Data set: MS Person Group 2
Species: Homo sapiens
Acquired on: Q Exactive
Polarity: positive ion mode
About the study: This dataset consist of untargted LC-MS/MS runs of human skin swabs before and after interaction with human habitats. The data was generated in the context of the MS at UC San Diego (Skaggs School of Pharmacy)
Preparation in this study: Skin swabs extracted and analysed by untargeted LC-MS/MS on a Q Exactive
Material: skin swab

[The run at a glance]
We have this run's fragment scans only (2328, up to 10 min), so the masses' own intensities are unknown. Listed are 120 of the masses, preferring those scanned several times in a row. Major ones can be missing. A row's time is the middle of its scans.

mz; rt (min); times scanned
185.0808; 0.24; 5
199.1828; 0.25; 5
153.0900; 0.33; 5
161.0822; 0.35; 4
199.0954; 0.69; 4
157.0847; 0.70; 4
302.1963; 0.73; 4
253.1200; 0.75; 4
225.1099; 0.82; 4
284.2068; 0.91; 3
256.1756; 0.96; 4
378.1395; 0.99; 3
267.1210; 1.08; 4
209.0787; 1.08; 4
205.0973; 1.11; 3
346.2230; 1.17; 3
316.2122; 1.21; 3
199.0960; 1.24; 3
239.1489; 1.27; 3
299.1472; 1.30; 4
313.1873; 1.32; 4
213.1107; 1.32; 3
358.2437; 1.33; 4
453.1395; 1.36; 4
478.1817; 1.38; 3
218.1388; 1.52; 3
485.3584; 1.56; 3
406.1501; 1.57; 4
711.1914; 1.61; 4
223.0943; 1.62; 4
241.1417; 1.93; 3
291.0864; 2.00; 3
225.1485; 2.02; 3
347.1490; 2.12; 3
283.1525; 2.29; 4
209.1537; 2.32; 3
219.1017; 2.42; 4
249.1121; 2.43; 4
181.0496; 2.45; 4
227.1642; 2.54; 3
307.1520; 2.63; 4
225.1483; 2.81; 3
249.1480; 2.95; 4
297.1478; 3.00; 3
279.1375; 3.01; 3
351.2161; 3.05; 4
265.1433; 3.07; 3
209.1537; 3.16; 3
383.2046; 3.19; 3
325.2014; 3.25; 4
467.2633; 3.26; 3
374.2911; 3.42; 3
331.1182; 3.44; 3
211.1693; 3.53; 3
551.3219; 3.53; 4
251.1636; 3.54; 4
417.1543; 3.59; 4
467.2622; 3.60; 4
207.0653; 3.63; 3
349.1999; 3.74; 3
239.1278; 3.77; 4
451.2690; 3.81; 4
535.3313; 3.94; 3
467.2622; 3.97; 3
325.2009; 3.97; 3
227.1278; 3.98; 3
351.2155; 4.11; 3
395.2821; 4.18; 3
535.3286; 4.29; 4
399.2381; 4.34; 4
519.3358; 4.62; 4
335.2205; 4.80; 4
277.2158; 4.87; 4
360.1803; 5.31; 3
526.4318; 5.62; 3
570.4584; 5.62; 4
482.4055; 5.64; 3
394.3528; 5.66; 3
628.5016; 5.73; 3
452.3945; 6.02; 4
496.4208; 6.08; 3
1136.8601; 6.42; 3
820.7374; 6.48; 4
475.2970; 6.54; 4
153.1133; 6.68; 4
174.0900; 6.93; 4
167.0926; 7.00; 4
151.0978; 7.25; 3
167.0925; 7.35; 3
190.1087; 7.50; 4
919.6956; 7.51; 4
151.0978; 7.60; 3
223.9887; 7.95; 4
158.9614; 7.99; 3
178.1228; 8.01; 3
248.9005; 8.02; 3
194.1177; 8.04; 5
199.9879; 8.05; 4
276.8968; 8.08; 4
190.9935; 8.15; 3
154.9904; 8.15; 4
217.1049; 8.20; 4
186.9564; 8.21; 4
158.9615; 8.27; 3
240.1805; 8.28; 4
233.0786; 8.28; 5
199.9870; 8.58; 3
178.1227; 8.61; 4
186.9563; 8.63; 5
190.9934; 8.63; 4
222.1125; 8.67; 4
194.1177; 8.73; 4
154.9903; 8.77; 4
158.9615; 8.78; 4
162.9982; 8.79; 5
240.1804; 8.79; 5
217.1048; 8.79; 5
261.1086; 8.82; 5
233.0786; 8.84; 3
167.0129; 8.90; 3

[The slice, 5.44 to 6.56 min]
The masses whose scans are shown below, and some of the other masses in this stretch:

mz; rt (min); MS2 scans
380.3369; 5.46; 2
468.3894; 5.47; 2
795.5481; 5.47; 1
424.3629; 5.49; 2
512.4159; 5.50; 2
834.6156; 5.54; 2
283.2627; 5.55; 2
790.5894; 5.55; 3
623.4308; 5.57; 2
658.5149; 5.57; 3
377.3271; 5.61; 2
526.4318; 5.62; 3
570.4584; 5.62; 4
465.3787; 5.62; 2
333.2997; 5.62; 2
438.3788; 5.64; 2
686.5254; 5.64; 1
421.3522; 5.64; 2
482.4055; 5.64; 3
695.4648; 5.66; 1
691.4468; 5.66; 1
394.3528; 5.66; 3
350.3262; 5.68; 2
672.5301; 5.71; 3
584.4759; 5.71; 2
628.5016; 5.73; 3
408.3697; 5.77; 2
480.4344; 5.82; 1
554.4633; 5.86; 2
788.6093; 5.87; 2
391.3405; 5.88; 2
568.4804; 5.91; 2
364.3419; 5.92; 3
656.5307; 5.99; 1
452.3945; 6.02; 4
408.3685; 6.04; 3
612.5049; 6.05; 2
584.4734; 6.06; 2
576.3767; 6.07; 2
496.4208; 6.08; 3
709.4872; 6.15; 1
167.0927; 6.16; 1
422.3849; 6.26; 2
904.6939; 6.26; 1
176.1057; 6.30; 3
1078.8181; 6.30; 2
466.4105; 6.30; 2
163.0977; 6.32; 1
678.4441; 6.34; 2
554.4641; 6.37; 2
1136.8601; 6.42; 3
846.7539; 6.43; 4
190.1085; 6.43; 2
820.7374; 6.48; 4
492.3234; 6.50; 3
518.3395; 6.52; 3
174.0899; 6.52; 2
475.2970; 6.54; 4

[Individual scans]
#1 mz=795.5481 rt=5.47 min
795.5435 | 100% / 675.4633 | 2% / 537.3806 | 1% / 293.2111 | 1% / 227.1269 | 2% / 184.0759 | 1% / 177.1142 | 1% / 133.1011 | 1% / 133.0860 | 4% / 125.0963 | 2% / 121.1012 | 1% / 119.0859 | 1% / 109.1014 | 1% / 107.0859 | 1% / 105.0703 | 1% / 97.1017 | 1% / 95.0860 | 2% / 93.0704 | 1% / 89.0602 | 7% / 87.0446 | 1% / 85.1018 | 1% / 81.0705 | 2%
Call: Likely formula C39H80O14 ([M+Na]+, ion C39H80NaO14+). This ion alone may not settle the call. Estimated probability 0.74.
Fragment ions:
  795.5435 = C39H80NaO14+ (precursor)
  675.4633 = C34H68NaO11+ loss of C5H12O3
  293.2111 = C18H29O3+
  133.1011 = C10H13+
  133.0860 = C6H13O3+
  121.1012 = C9H13+
  119.0859 = C9H11+
  109.1014 = C8H13+
  107.0859 = C8H11+
  105.0703 = C8H9+
  97.1017 = C7H13+
  95.0860 = C7H11+
  93.0704 = C7H9+
  89.0602 = C4H9O2+
  87.0446 = C4H7O2+
  85.1018 = C6H13+
  81.0705 = C6H9+

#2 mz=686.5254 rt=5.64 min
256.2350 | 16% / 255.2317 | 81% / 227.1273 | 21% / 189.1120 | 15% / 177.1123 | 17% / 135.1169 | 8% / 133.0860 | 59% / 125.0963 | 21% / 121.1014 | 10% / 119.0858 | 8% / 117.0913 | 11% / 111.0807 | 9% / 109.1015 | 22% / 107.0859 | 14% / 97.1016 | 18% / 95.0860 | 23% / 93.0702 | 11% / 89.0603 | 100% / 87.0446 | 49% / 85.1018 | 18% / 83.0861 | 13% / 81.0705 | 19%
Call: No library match. No formula scored well. Small ions: 135.1169 C10H15+, 133.0860 C6H13O3+, 121.1014 C9H13+, 119.0858 C9H11+, 117.0913 C6H13O2+, 111.0807 C7H11O+, 109.1015 C8H13+, 107.0859 C8H11+, 97.1016 C7H13+, 95.0860 C7H11+, 93.0702 C7H9+, 89.0603 C4H9O2+, 87.0446 C4H7O2+, 85.1018 C6H13+, 83.0861 C6H11+, 81.0705 C6H9+.

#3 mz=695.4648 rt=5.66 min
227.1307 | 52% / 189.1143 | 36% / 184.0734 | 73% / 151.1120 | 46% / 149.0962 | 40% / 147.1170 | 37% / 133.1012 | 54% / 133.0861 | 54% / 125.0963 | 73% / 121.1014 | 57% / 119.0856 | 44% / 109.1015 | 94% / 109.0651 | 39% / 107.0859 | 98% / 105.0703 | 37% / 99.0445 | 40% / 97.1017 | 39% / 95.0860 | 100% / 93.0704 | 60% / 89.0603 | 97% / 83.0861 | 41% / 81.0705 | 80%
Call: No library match. Candidate ion formulas, none certain: C39H68O8P+, score 0.72. Top candidate: [M+H]+ of C39H67O8P. Assuming C39H68O8P+: fragments: 151.1120 C10H15O+, 149.0962 C10H13O+, 147.1170 C11H15+, 133.1012 C10H13+, 121.1014 C9H13+, 119.0856 C9H11+, 109.1015 C8H13+, 109.0651 C7H9O+, 107.0859 C8H11+, 105.0703 C8H9+, 99.0445 C5H7O2+, 97.1017 C7H13+, 95.0860 C7H11+, 93.0704 C7H9+, 83.0861 C6H11+, 81.0705 C6H9+.

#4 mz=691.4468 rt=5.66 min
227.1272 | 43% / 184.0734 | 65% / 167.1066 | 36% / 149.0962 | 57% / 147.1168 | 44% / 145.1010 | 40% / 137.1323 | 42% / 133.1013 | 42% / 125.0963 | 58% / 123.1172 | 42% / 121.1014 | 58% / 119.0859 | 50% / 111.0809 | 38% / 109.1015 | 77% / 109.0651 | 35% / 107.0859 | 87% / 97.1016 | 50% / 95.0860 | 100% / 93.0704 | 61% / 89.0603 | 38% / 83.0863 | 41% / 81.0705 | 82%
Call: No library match. Candidate ion formulas, none certain: C32H67O15+, score 0.24. Small ions: 149.0962 C10H13O+, 147.1168 C11H15+, 145.1010 C11H13+, 137.1323 C10H17+, 133.1013 C10H13+, 123.1172 C9H15+, 121.1014 C9H13+, 119.0859 C9H11+, 111.0809 C7H11O+, 109.1015 C8H13+, 109.0651 C7H9O+, 107.0859 C8H11+, 97.1016 C7H13+, 95.0860 C7H11+, 93.0704 C7H9+, 89.0603 C4H9O2+, 83.0863 C6H11+, 81.0705 C6H9+.

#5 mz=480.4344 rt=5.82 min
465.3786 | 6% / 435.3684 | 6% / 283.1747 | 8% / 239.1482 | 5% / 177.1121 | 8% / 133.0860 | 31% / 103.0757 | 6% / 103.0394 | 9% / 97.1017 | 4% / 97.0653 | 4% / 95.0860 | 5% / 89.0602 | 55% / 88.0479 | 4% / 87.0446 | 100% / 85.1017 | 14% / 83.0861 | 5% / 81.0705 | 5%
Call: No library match. No formula scored well. Small ions: 133.0860 C6H13O3+, 103.0757 C5H11O2+, 103.0394 C4H7O3+, 95.0860 C7H11+, 89.0602 C4H9O2+, 87.0446 C4H7O2+, 85.1017 C6H13+.

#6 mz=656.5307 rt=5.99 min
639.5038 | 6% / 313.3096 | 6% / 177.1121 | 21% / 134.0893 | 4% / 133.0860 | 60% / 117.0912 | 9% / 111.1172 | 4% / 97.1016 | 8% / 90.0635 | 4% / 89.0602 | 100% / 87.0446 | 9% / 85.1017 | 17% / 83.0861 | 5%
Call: [M+NH4]+ of C34H70O10; a weak lead is CCCCCCCCCCCCCCCCOCCOCCOCCOCCOCCOCCOCCOCCOCCO or something close to it. Estimated probability 0.67.
Fragment ions:
  639.5038 = C34H71O10+ loss of NH3
  313.3096 = C20H41O2+
  117.0912 = C6H13O2+
  111.1172 = C8H15+
  97.1016 = C7H13+
  87.0446 = C4H7O2+
  85.1017 = C6H13+
  83.0861 = C6H11+

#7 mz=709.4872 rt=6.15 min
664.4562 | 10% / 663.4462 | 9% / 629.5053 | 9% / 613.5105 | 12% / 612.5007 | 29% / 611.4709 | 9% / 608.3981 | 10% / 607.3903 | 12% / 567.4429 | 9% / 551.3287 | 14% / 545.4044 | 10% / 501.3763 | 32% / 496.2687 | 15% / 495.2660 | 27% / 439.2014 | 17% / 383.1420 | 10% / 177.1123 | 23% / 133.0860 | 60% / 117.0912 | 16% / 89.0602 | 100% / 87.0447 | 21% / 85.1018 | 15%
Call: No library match. No formula scored well. Small ions: 133.0860 C6H13O3+, 117.0912 C6H13O2+, 89.0602 C4H9O2+, 87.0447 C4H7O2+, 85.1018 C6H13+.

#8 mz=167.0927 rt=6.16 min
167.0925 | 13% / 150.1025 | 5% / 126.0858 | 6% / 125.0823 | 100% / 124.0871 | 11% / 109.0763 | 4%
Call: Likely formula C7H10N4O ([M+H]+, ion C7H11N4O+). Estimated probability 0.95.
Fragment ions:
  167.0925 = C7H11N4O+ (precursor)
  125.0823 = C5H9N4+ loss of C2H2O
  124.0871 = C6H10N3+ loss of HNCO
  109.0763 = C6H9N2+ loss of CH2N2O
Chance of each structure for C7H10N4O [M+H]+:
  0.06 CC(=O)Nc1nc(C)nc(C)n1 (in silico)
  0.05 CC(=O)Nc1nnc(C)c(C)n1 (in silico)
  0.04 N-[6-(methylamino)pyrimidin-4-yl]acetamide, CNc1cc(NC(C)=O)ncn1
  0.85 none of these

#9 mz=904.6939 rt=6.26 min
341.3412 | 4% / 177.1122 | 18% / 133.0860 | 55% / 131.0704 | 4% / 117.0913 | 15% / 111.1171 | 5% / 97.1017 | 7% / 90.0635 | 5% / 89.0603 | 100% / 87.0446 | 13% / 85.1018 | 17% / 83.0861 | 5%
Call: Likely formula C46H94O15 ([M+NH4]+, ion C46H98NO15+). Estimated probability 0.88. Likely class: Organooxygen compounds.
Fragment ions:
  341.3412 = C22H45O2+
  177.1122 = C8H17O4+
  133.0860 = C6H13O3+
  131.0704 = C6H11O3+
  117.0913 = C6H13O2+
  111.1171 = C8H15+
  97.1017 = C7H13+
  89.0603 = C4H9O2+
  87.0446 = C4H7O2+
  85.1018 = C6H13+
  83.0861 = C6H11+
Chance of each structure for C46H94O15 [M+NH4]+:
  0.48 CCCCCCCCCCCCCCCCCCOCCOCCOCCOCCOCCOCCOCCOCCOCCOCCOCCOCCOCCOCCO
  0.52 none of these

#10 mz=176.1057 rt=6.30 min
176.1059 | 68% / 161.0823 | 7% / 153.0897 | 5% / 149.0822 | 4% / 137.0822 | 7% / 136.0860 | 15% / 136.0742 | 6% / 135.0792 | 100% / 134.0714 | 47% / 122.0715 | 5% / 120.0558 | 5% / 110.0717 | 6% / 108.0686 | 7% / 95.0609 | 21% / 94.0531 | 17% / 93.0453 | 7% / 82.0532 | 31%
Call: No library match. No formula scored well. Small ions: 161.0823 C8H9N4+, 137.0822 C6H9N4+, 134.0714 C7H8N3+, 122.0715 C6H8N3+, 120.0558 C6H6N3+, 110.0717 C5H8N3+.

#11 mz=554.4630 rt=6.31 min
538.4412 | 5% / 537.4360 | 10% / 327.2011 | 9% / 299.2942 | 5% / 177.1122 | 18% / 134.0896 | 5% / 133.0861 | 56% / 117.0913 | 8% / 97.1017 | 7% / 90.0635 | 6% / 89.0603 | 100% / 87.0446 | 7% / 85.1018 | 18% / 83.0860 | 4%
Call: Level 3: related to the [M+NH4]+ ion of Polidocanol, CCCCCCCCCCCCOCCOCCOCCOCCOCCOCCOCCOCCOCCO, with -CH2O2 (-46.0055 Da). Likely C29H60O8, observed as [M+NH4]+. The scaffold is a hypothesis.
Fragment ions:
  537.4360 = C29H61O8+ loss of NH3
  327.2011 = C14H31O8+
  117.0913 = C6H13O2+
  97.1017 = C7H13+
  87.0446 = C4H7O2+
  85.1018 = C6H13+
  83.0860 = C6H11+

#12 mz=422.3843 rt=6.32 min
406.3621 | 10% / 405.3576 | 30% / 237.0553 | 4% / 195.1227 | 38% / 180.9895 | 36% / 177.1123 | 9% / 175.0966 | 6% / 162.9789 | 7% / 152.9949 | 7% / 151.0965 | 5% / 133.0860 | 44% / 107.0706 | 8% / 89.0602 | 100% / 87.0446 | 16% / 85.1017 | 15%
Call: [M+NH4]+ of C23H48O5; a weak lead is 2-[2-[2-(2-pentadecoxyethoxy)ethoxy]ethoxy]ethanol, CCCCCCCCCCCCCCCOCCOCCOCCOCCO or something close to it. Estimated probability 0.52.
Fragment ions:
  405.3576 = C23H49O5+ loss of NH3
  195.1227 = C8H19O5+
  175.0966 = C8H15O4+
  151.0965 = C6H15O4+
  107.0706 = C4H11O3+
  87.0446 = C4H7O2+
  85.1017 = C6H13+

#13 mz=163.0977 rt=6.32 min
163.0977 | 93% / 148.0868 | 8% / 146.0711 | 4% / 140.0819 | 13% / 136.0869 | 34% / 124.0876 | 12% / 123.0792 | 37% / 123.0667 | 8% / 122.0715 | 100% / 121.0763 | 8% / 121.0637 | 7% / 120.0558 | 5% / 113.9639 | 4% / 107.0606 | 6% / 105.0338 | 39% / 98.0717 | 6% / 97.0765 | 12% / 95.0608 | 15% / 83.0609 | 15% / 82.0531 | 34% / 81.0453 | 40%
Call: Composition C8H11N4+; not identified further. Estimated probability 1.00.
Fragment ions:
  163.0977 = C8H11N4+ (precursor)
  146.0711 = C8H8N3+ loss of NH3
  136.0869 = C7H10N3+ loss of HCN
  124.0876 = C6H10N3+ loss of C2HN
  122.0715 = C6H8N3+ loss of C2H3N
  121.0763 = C7H9N2+ loss of CH2N2
  120.0558 = C6H6N3+ loss of C2H5N
  107.0606 = C6H7N2+ loss of C2H4N2
  98.0717 = C4H8N3+ loss of C4H3N
  97.0765 = C5H9N2+ loss of C3H2N2
  95.0608 = C5H7N2+ loss of C3H4N2
  83.0609 = C4H7N2+ loss of C4H4N2
  81.0453 = C4H5N2+ loss of C4H6N2

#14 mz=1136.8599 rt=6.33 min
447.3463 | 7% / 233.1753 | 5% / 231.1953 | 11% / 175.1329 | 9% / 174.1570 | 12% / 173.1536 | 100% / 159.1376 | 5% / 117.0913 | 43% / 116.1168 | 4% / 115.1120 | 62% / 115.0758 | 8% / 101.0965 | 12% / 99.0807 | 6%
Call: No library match. No formula scored well. Small ions: 173.1536 C10H21O2+, 117.0913 C6H13O2+, 115.1120 C7H15O+, 115.0758 C6H11O2+, 101.0965 C6H13O+, 99.0807 C6H11O+.

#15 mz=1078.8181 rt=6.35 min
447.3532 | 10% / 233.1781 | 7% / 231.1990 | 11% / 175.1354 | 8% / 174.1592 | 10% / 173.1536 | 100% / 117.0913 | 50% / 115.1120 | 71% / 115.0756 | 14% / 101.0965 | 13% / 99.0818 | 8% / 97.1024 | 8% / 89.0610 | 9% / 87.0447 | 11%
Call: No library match. No formula scored well. Small ions: 173.1536 C10H21O2+, 117.0913 C6H13O2+, 115.1120 C7H15O+, 115.0756 C6H11O2+, 101.0965 C6H13O+, 87.0447 C4H7O2+.

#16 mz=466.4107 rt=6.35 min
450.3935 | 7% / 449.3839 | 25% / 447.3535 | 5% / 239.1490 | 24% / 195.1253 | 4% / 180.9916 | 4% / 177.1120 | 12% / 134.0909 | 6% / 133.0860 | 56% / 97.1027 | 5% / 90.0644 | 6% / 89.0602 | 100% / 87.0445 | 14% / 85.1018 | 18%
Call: [M+NH4]+ of C25H52O6; a weak lead is CCCCCCCCCCCCCCCOCCOCCOCCOCCOCCO or something close to it. Estimated probability 0.54. Likely class: Organooxygen compounds.
Fragment ions:
  449.3839 = C25H53O6+ loss of NH3
  239.1490 = C10H23O6+
  87.0445 = C4H7O2+
  85.1018 = C6H13+

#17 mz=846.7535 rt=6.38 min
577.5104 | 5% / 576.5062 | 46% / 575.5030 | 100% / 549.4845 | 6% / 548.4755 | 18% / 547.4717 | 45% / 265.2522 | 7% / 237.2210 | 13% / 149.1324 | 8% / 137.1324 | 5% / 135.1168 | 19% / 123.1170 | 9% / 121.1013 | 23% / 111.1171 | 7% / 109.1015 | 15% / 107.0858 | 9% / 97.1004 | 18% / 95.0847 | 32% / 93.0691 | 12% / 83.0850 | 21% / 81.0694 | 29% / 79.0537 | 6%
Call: [M+NH4]+ of TG 50:3, C53H96O6 (rule-based lipid annotation).
Fragment ions:
  575.5030 = C37H67O4+
  547.4717 = C35H63O4+
  265.2522 = C18H33O+
  237.2210 = C16H29O+
  149.1324 = C11H17+
  137.1324 = C10H17+
  135.1168 = C10H15+
  123.1170 = C9H15+
  121.1013 = C9H13+
  111.1171 = C8H15+
  109.1015 = C8H13+
  107.0858 = C8H11+
  97.1004 = C7H13+
  95.0847 = C7H11+
  93.0691 = C7H9+
  83.0850 = C6H11+
  81.0694 = C6H9+
  79.0537 = C6H7+

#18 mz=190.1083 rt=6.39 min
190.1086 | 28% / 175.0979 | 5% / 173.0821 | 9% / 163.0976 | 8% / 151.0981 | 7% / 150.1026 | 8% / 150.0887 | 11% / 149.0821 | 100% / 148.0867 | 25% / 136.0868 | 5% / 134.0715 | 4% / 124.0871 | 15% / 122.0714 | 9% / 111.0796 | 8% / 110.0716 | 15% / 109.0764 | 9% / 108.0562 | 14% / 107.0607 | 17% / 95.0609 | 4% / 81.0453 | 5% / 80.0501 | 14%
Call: Composition C9H12N5+; not identified further. Estimated probability 0.97.
Fragment ions:
  190.1086 = C9H12N5+ (precursor)
  173.0821 = C9H9N4+ loss of NH3
  163.0976 = C8H11N4+ loss of HCN
  151.0981 = C7H11N4+ loss of C2HN
  150.1026 = C8H12N3+ loss of CN2
  149.0821 = C7H9N4+ loss of C2H3N
  148.0867 = C8H10N3+ loss of CH2N2
  136.0868 = C7H10N3+ loss of C2H2N2
  134.0715 = C7H8N3+ loss of C2H4N2
  124.0871 = C6H10N3+ loss of C3H2N2
  122.0714 = C6H8N3+ loss of C3H4N2
  110.0716 = C5H8N3+ loss of C4H4N2
  109.0764 = C6H9N2+ loss of C3H3N3
  108.0562 = C5H6N3+ loss of C4H6N2
  107.0607 = C6H7N2+ loss of C3H5N3
  95.0609 = C5H7N2+ loss of C4H5N3
  81.0453 = C4H5N2+ loss of C5H7N3
  80.0501 = C5H6N+ loss of C4H6N4

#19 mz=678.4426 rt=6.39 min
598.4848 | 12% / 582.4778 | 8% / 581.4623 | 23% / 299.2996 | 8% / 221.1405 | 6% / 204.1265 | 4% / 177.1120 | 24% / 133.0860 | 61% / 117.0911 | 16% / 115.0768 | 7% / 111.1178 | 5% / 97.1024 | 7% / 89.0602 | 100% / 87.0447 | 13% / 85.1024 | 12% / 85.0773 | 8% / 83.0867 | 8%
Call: Likely formula C31H64O12S ([M+NH4]+, ion C31H68NO12S+). Estimated probability 0.77.
Fragment ions:
  581.4623 = C31H65O9+ loss of H3NO3S
  177.1120 = C8H17O4+
  133.0860 = C6H13O3+
  117.0911 = C6H13O2+
  111.1178 = C8H15+
  89.0602 = C4H9O2+
  87.0447 = C4H7O2+
Chance of each structure for C31H64O12S [M+NH4]+:
  0.17 CCCCCCCCCCCCCCCOCCOCCOCCOCCOCCOCCOCCOCCOS(=O)(=O)O (in silico)
  0.83 none of these

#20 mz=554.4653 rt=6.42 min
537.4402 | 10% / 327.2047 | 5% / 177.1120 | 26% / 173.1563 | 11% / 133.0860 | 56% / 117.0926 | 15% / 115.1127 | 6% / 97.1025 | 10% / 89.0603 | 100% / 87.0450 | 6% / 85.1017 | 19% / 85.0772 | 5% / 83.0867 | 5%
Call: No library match. No formula scored well. Small ions: 133.0860 C6H13O3+, 89.0603 C4H9O2+, 85.1017 C6H13+.

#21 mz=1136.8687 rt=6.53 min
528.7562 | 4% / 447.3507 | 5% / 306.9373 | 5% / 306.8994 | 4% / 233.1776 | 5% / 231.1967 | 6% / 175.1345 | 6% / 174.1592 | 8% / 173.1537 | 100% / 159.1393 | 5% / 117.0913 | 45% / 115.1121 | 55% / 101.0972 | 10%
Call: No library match. No formula scored well. Small ions: 173.1537 C10H21O2+, 117.0913 C6H13O2+, 115.1121 C7H15O+.

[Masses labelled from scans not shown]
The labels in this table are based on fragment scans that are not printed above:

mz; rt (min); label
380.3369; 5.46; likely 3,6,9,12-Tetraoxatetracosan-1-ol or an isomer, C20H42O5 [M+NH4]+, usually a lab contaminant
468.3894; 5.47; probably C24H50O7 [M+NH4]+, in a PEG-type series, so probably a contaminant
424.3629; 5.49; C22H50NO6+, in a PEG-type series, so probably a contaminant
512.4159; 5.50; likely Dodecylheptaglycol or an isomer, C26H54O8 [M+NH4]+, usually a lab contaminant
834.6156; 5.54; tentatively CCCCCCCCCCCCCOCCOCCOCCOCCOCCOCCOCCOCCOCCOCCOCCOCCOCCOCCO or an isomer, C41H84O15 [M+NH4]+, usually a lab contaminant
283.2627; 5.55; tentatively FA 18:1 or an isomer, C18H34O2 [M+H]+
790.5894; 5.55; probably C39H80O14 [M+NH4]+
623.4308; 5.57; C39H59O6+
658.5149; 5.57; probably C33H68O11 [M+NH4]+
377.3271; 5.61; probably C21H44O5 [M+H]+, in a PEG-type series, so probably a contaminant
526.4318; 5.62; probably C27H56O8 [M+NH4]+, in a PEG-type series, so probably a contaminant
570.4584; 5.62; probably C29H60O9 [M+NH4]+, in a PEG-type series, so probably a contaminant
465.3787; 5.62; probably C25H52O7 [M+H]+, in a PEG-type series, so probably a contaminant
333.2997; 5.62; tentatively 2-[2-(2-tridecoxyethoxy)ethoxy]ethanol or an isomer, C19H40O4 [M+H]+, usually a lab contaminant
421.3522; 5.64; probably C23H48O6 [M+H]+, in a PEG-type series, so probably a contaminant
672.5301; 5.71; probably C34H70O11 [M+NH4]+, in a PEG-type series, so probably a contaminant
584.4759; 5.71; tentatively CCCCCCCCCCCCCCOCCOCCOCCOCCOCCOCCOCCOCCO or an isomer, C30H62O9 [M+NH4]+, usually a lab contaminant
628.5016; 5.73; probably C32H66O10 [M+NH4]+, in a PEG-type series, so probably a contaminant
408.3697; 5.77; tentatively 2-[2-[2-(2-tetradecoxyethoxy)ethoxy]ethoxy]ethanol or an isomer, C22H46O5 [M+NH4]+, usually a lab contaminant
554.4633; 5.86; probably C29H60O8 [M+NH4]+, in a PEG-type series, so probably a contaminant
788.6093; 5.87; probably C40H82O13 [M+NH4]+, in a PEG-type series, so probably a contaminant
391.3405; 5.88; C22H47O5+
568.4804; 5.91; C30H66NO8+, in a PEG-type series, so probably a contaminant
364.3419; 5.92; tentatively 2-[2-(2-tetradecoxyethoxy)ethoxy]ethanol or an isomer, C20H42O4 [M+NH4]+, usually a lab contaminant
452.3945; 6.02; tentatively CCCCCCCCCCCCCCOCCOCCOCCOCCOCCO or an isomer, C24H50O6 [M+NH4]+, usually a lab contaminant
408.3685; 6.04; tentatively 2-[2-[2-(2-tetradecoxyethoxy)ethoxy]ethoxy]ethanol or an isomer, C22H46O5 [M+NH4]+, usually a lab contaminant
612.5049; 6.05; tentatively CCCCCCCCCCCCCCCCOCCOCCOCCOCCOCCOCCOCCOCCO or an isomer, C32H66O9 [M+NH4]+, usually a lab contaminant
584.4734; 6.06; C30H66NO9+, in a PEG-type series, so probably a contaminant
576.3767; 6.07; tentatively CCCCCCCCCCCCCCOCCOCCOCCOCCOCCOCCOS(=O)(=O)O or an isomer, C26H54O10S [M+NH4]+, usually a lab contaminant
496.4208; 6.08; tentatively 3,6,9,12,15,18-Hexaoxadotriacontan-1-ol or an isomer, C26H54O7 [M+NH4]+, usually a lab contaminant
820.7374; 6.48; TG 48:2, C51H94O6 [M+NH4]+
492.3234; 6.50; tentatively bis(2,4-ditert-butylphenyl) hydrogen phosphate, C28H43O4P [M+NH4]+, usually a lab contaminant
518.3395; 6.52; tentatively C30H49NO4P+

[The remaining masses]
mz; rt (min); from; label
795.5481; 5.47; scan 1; probably C39H80O14 [M+Na]+
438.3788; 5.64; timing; probably [M+NH4]+ of the molecule that gives 421.3522 (C23H48O6), in a PEG-type series, so probably a contaminant
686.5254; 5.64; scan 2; unknown
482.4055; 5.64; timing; probably [M+NH4]+ of the molecule that gives 465.3787 (C25H52O7), in a PEG-type series, so probably a contaminant
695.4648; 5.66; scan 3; unknown
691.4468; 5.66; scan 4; unknown
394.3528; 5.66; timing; probably [M+NH4]+ of the molecule that gives 377.3271 (C21H44O5), in a PEG-type series, so probably a contaminant
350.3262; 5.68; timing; probably [M+NH4]+ of the molecule that gives 333.2997 (tentatively 2-[2-(2-tridecoxyethoxy)ethoxy]ethanol or an isomer), usually a lab contaminant
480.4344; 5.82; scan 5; unknown
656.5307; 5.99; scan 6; tentatively CCCCCCCCCCCCCCCCOCCOCCOCCOCCOCCOCCOCCOCCOCCO or an isomer, C34H70O10 [M+NH4]+, usually a lab contaminant
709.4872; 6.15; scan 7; unknown
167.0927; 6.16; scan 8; probably C7H10N4O [M+H]+
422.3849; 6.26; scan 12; tentatively 2-[2-[2-(2-pentadecoxyethoxy)ethoxy]ethoxy]ethanol or an isomer, C23H48O5 [M+NH4]+, usually a lab contaminant
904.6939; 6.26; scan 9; probably C46H94O15 [M+NH4]+
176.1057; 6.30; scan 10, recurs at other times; unknown (perhaps background, or a peak's tail)
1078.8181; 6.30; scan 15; unknown
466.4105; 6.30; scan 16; tentatively CCCCCCCCCCCCCCCOCCOCCOCCOCCOCCO or an isomer, C25H52O6 [M+NH4]+, usually a lab contaminant
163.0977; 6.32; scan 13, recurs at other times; C8H11N4+ (perhaps background, or a peak's tail)
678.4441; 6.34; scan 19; probably C31H64O12S [M+NH4]+
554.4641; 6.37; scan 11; probably C29H60O8 [M+NH4]+, in a PEG-type series, so probably a contaminant
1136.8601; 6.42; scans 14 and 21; unknown
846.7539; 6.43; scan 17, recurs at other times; TG 50:3, C53H96O6 [M+NH4]+ (perhaps background, or a peak's tail)
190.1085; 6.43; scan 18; C9H12N5+
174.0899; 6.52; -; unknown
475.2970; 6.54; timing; probably [M+H]+ of the molecule that gives 492.3234 (C28H43O4P), usually a lab contaminant

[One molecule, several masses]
- At 5.61 min, 2 masses probably come from one molecule, C21H44O5, in a PEG-type series, so probably a contaminant: 377.3271 [M+H]+ and 394.3528 [M+NH4]+.
- At 5.62 min, 2 masses probably come from one molecule, C25H52O7, in a PEG-type series, so probably a contaminant: 465.3787 [M+H]+ and 482.4055 [M+NH4]+.
- At 5.62 min, 2 masses probably come from one molecule, tentatively 2-[2-(2-tridecoxyethoxy)ethoxy]ethanol or an isomer (C19H40O4), usually a lab contaminant: 333.2997 [M+H]+ and 350.3262 [M+NH4]+.
- At 5.64 min, 2 masses probably come from one molecule, C23H48O6, in a PEG-type series, so probably a contaminant: 421.3522 [M+H]+ and 438.3788 [M+NH4]+.
- At 6.50 min, 2 masses probably come from one molecule, tentatively bis(2,4-ditert-butylphenyl) hydrogen phosphate (C28H43O4P), usually a lab contaminant: 492.3234 [M+NH4]+ and 475.2970 [M+H]+.